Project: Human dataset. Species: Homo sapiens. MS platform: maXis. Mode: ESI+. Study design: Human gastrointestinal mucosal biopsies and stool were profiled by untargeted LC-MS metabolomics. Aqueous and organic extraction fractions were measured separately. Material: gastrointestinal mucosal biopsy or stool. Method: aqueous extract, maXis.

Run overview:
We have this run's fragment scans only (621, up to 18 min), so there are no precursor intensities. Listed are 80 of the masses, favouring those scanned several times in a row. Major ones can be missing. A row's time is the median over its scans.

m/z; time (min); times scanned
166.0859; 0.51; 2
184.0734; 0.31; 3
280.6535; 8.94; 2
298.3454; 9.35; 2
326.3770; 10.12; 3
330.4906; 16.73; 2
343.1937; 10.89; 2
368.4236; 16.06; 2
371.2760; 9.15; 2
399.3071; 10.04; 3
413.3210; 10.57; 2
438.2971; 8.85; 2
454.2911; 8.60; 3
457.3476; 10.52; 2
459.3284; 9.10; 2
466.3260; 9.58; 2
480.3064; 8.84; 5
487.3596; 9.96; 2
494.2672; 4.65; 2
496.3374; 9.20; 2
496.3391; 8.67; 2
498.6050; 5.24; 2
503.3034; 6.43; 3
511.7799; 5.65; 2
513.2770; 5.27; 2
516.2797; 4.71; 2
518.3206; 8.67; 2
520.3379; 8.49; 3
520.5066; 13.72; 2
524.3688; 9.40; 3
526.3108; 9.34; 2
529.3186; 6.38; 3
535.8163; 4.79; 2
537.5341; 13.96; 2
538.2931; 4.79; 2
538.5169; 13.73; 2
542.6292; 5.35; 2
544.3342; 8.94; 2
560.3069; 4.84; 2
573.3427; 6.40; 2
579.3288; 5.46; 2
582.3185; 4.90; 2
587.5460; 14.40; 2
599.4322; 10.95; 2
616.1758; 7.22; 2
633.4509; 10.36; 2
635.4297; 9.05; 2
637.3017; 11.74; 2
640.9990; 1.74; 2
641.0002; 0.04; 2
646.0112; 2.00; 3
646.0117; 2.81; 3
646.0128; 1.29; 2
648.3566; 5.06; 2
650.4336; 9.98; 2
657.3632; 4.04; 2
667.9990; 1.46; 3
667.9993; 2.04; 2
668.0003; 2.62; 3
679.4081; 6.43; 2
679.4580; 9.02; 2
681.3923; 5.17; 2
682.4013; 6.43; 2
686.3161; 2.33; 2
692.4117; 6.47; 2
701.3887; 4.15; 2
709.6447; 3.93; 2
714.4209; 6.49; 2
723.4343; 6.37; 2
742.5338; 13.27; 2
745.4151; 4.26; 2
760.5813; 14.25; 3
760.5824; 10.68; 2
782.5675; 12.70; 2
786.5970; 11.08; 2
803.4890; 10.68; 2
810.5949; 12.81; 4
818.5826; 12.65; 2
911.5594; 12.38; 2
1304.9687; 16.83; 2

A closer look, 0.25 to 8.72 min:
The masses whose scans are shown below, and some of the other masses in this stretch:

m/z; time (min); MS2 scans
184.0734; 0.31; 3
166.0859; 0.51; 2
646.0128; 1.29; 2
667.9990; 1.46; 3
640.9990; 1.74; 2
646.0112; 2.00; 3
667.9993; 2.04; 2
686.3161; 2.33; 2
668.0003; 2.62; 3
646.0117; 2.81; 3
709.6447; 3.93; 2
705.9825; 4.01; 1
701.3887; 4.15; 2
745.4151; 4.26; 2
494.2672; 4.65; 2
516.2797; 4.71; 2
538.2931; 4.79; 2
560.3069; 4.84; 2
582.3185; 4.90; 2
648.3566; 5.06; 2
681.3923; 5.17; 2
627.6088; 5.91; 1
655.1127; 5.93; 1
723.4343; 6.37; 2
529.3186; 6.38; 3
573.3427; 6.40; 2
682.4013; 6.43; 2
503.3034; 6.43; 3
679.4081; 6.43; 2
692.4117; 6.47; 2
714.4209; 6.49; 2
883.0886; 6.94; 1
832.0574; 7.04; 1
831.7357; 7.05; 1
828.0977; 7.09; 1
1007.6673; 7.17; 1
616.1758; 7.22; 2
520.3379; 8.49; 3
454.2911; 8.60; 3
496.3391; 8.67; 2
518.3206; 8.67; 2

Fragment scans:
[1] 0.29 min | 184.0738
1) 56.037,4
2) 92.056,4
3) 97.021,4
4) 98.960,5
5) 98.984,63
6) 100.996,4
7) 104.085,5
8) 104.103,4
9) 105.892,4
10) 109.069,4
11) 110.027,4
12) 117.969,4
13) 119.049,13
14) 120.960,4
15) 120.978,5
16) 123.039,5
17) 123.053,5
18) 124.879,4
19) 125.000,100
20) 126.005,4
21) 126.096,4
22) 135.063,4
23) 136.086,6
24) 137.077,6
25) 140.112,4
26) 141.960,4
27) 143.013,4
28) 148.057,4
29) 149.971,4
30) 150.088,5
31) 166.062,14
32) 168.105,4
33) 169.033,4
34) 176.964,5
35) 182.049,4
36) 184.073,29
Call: Ion formula C5H15NO4P+; adduct and structure open. May be an in-source fragment.
Fragment ions: m/z 98.984 H4O4P+ | m/z 125.000 C2H6O4P+ | m/z 166.062 C5H13NO3P+ | m/z 184.073 C5H15NO4P+ (precursor)

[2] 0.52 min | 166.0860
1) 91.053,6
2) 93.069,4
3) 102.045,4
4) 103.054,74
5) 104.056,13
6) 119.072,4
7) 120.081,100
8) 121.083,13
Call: C9H11NO2, seen as [M+H]+; assigned to Phenylalanine, NC(Cc1ccccc1)C(=O)O.
Fragment ions: m/z 91.053 C7H7+ benzyl/tropylium | m/z 103.054 C8H7+ | m/z 120.081 C8H10N+ phenylalanine immonium
Structure candidates for C9H11NO2 [M+H]+, most likely first: 0.92 Phenylalanine, NC(Cc1ccccc1)C(=O)O | 0.08 other

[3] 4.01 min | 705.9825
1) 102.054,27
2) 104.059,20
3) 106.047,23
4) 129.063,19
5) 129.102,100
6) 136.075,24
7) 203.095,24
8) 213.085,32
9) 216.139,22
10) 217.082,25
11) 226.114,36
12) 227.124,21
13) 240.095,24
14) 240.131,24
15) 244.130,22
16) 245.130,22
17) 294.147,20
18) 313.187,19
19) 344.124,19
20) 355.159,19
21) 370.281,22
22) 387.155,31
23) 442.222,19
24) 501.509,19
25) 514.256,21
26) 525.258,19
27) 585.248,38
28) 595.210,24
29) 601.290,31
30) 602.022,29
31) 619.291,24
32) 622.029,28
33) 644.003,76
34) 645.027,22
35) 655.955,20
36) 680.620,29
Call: Low-mass fragments fit 102.054 C4H8NO2+. Formula: undetermined. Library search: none.

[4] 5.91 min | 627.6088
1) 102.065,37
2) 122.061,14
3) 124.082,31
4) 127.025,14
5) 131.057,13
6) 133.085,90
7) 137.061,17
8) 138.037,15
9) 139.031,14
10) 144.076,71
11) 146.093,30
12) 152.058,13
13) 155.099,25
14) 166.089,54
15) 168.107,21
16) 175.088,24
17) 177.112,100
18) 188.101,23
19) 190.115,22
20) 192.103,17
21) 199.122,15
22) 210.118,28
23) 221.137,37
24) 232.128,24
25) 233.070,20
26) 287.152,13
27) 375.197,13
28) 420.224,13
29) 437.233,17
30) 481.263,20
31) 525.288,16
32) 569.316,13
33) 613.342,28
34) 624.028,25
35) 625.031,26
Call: Low-mass fragments fit 122.061 C7H8NO+, 102.065 C3H8N3O+. Formula: undetermined. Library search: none.

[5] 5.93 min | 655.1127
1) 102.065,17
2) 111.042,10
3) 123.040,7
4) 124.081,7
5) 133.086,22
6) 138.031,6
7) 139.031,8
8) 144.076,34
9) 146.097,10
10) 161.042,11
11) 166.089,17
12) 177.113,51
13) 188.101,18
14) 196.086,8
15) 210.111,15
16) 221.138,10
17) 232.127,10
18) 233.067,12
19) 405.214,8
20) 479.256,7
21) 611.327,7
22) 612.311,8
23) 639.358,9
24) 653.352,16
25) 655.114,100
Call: Low-mass fragments fit 146.097 C10H12N+, 102.065 C3H8N3O+. Formula: undetermined. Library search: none.

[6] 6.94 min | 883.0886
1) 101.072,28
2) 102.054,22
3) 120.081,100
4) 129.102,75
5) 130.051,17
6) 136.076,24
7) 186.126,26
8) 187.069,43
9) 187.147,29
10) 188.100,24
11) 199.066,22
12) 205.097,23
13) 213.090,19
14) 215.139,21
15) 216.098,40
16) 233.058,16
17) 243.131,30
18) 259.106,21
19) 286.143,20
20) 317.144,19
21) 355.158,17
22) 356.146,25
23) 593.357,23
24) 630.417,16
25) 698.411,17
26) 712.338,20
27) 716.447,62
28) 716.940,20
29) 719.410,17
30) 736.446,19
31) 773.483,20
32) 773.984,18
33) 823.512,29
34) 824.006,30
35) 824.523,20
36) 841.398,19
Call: Low-mass fragments fit 136.076 C8H10NO+, 120.081 C8H10N+, 102.054 C4H8NO2+. Often a marker: 136.076 (tyrosine immonium), 120.081 (phenylalanine immonium); isomers are possible. Formula: undetermined. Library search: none.

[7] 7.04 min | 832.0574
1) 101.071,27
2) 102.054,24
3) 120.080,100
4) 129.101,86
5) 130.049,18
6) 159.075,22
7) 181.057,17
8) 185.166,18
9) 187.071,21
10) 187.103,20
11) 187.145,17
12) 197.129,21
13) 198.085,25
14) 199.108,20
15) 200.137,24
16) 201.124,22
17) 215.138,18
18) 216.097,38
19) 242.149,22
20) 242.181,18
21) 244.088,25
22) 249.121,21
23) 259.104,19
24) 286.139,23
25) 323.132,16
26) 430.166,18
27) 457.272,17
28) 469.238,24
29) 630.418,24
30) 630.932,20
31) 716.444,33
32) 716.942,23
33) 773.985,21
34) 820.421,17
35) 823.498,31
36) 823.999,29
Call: Low-mass fragments fit 102.054 C4H8NO2+, 101.071 C4H9N2O+. Formula: undetermined. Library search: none.

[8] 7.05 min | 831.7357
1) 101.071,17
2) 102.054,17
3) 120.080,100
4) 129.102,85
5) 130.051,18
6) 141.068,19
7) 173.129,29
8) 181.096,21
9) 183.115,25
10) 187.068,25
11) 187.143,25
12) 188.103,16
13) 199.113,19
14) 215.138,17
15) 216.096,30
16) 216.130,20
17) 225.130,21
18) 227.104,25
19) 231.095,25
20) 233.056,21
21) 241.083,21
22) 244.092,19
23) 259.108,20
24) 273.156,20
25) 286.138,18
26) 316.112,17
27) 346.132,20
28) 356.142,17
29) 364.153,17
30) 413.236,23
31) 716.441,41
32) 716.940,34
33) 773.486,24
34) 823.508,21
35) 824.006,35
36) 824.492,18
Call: Low-mass fragments fit 102.054 C4H8NO2+, 101.071 C4H9N2O+. Formula: undetermined. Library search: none.

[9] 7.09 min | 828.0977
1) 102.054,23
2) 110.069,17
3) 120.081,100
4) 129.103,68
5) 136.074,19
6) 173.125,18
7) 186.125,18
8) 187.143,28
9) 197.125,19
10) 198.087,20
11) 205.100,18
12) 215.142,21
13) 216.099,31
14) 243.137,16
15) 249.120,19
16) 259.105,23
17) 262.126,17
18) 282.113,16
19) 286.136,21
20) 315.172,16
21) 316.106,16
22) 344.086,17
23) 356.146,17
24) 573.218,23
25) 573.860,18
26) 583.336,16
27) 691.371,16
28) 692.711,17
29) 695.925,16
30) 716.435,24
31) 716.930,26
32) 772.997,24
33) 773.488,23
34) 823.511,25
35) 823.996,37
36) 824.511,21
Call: Low-mass fragments fit 120.081 C8H10N+, 102.054 C4H8NO2+. Often a marker: 120.081 (phenylalanine immonium); isomers are possible. Formula: undetermined. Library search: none.

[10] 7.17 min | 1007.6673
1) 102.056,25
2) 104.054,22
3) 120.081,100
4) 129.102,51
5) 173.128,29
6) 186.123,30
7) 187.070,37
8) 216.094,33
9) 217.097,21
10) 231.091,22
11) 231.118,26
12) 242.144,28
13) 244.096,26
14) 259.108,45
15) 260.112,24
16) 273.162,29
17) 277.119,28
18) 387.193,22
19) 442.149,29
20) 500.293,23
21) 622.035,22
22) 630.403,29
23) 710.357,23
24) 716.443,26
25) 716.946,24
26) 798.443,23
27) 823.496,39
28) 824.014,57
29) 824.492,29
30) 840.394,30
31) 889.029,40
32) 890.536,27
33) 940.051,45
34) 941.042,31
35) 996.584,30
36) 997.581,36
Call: Low-mass fragments fit 120.081 C8H10N+, 102.056 C4H8NO2+. Often a marker: 120.081 (phenylalanine immonium); isomers are possible. Formula: undetermined. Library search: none.

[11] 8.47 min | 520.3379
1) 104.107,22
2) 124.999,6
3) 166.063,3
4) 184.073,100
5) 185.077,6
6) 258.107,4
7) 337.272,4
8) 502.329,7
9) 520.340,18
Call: Fragments are those of a lysophosphatidylcholine. Mass fits LPC 18:2, C26H50NO7P, as [M+H]+. Double-bond position and branching are not determined.
Fragment ions: m/z 104.107 C5H14NO+ | m/z 124.999 C2H6O4P+ | m/z 184.073 C5H15NO4P+ | m/z 502.329 C26H49NO6P+ | m/z 520.340 C26H51NO7P+ (precursor)

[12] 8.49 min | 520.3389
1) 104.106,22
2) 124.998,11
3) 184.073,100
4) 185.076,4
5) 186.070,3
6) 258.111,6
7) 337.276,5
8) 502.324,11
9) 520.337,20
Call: Lipid: LPC 18:2 (C26H50NO7P, [M+H]+). The chain is known only by its carbons and double bonds.
Fragment ions: m/z 104.106 C5H14NO+ | m/z 184.073 C5H15NO4P+ | m/z 502.324 C26H49NO6P+ | m/z 520.337 C26H51NO7P+ (precursor)

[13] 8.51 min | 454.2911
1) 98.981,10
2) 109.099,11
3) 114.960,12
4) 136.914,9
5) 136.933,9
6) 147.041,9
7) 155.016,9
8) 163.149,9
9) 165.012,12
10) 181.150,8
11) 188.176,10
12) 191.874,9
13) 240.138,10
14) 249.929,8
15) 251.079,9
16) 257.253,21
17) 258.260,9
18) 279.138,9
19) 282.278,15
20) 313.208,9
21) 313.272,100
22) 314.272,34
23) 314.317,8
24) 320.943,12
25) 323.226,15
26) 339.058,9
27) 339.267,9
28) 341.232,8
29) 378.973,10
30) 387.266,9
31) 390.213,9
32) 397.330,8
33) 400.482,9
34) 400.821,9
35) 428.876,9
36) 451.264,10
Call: Lipid: LPE 16:0 (C21H44NO7P, [M+H]+).
Fragment ions: m/z 163.149 C12H19+ | m/z 240.138 C16H18NO+ | m/z 282.278 C18H36NO+ | m/z 313.272 C19H37O3+ | m/z 339.267 C17H40O4P+

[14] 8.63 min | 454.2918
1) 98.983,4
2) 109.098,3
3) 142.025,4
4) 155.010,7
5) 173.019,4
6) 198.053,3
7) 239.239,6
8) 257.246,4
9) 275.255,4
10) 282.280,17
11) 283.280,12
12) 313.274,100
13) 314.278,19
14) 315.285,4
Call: Level 3: LPE 16:0 | C21H44NO7P | [M+H]+. Branching and the place of the chain on the backbone are not determined.
Fragment ions: m/z 155.010 C3H8O5P+ | m/z 257.246 C16H33O2+ | m/z 282.280 C18H36NO+ | m/z 313.274 C19H37O3+

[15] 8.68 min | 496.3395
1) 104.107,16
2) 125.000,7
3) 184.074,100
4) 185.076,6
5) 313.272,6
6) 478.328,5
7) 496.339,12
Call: [M+H]+ of LPC 16:0, C24H50NO7P (rule-based lipid annotation). Branching and the place of the chain on the backbone are not determined.
Fragment ions: m/z 104.107 C5H14NO+ | m/z 125.000 C2H6O4P+ | m/z 184.074 C5H15NO4P+ | m/z 313.272 C19H37O3+ | m/z 478.328 C24H49NO6P+ | m/z 496.339 C24H51NO7P+ (precursor)

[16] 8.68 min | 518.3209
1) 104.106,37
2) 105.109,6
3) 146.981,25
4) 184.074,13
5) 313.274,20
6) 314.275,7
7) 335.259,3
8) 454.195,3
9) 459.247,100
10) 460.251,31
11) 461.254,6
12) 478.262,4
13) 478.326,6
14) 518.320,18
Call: Elutes with scan 15, and together they fit one molecule, C24H50NO7P, as [M+H]+ there and [M+Na]+ here. [M+Na]+ of LPC 16:0, C24H50NO7P.
Fragment ions: m/z 104.106 C5H14NO+ | m/z 146.981 C2H5NaO4P+ | m/z 313.274 C19H37O3+ | m/z 459.247 C21H41NaO7P+ | m/z 518.320 C24H50NNaO7P+ (precursor)

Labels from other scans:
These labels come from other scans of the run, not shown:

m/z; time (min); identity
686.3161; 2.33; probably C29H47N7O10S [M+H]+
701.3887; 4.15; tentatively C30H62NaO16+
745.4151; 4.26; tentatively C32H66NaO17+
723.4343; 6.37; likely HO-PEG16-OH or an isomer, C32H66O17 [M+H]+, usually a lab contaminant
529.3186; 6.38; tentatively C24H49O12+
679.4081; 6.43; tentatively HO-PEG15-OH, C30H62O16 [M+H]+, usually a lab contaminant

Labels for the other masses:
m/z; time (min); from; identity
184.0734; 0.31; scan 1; C5H15NO4P+
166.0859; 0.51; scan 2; Phenylalanine, C9H11NO2 [M+H]+
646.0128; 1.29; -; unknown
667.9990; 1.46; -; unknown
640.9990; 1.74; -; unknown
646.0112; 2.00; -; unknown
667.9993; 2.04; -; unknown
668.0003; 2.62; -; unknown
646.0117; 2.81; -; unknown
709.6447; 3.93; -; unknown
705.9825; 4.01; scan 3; unknown
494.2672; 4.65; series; likely an ethoxylated polymer, one of a series 44.026 Da apart in neutral mass
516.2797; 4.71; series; likely an ethoxylated polymer, one of a series 44.026 Da apart in neutral mass
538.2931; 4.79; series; likely an ethoxylated polymer, one of a series 44.026 Da apart in neutral mass
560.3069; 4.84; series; likely an ethoxylated polymer, one of a series 44.026 Da apart in neutral mass
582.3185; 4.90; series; likely an ethoxylated polymer, one of a series 44.026 Da apart in neutral mass
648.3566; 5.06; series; likely an ethoxylated polymer, one of a series 44.026 Da apart in neutral mass
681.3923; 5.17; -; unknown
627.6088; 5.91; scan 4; unknown
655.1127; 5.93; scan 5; unknown
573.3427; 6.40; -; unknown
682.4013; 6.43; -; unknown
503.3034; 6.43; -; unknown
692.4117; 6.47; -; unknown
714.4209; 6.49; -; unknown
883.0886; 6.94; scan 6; unknown
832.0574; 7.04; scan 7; unknown
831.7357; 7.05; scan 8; unknown
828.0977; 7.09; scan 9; unknown
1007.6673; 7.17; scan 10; unknown
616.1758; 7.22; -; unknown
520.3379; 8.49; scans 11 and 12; LPC 18:2, C26H50NO7P [M+H]+
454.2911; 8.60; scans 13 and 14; LPE 16:0, C21H44NO7P [M+H]+
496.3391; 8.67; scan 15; LPC 16:0, C24H50NO7P [M+H]+
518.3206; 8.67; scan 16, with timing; probably [M+Na]+ of the molecule that gives 496.3391 (LPC 16:0)

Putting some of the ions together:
- At 8.67 min, 2 masses probably come from one molecule, LPC 16:0 (C24H50NO7P): 496.3391 [M+H]+ and 518.3206 [M+Na]+.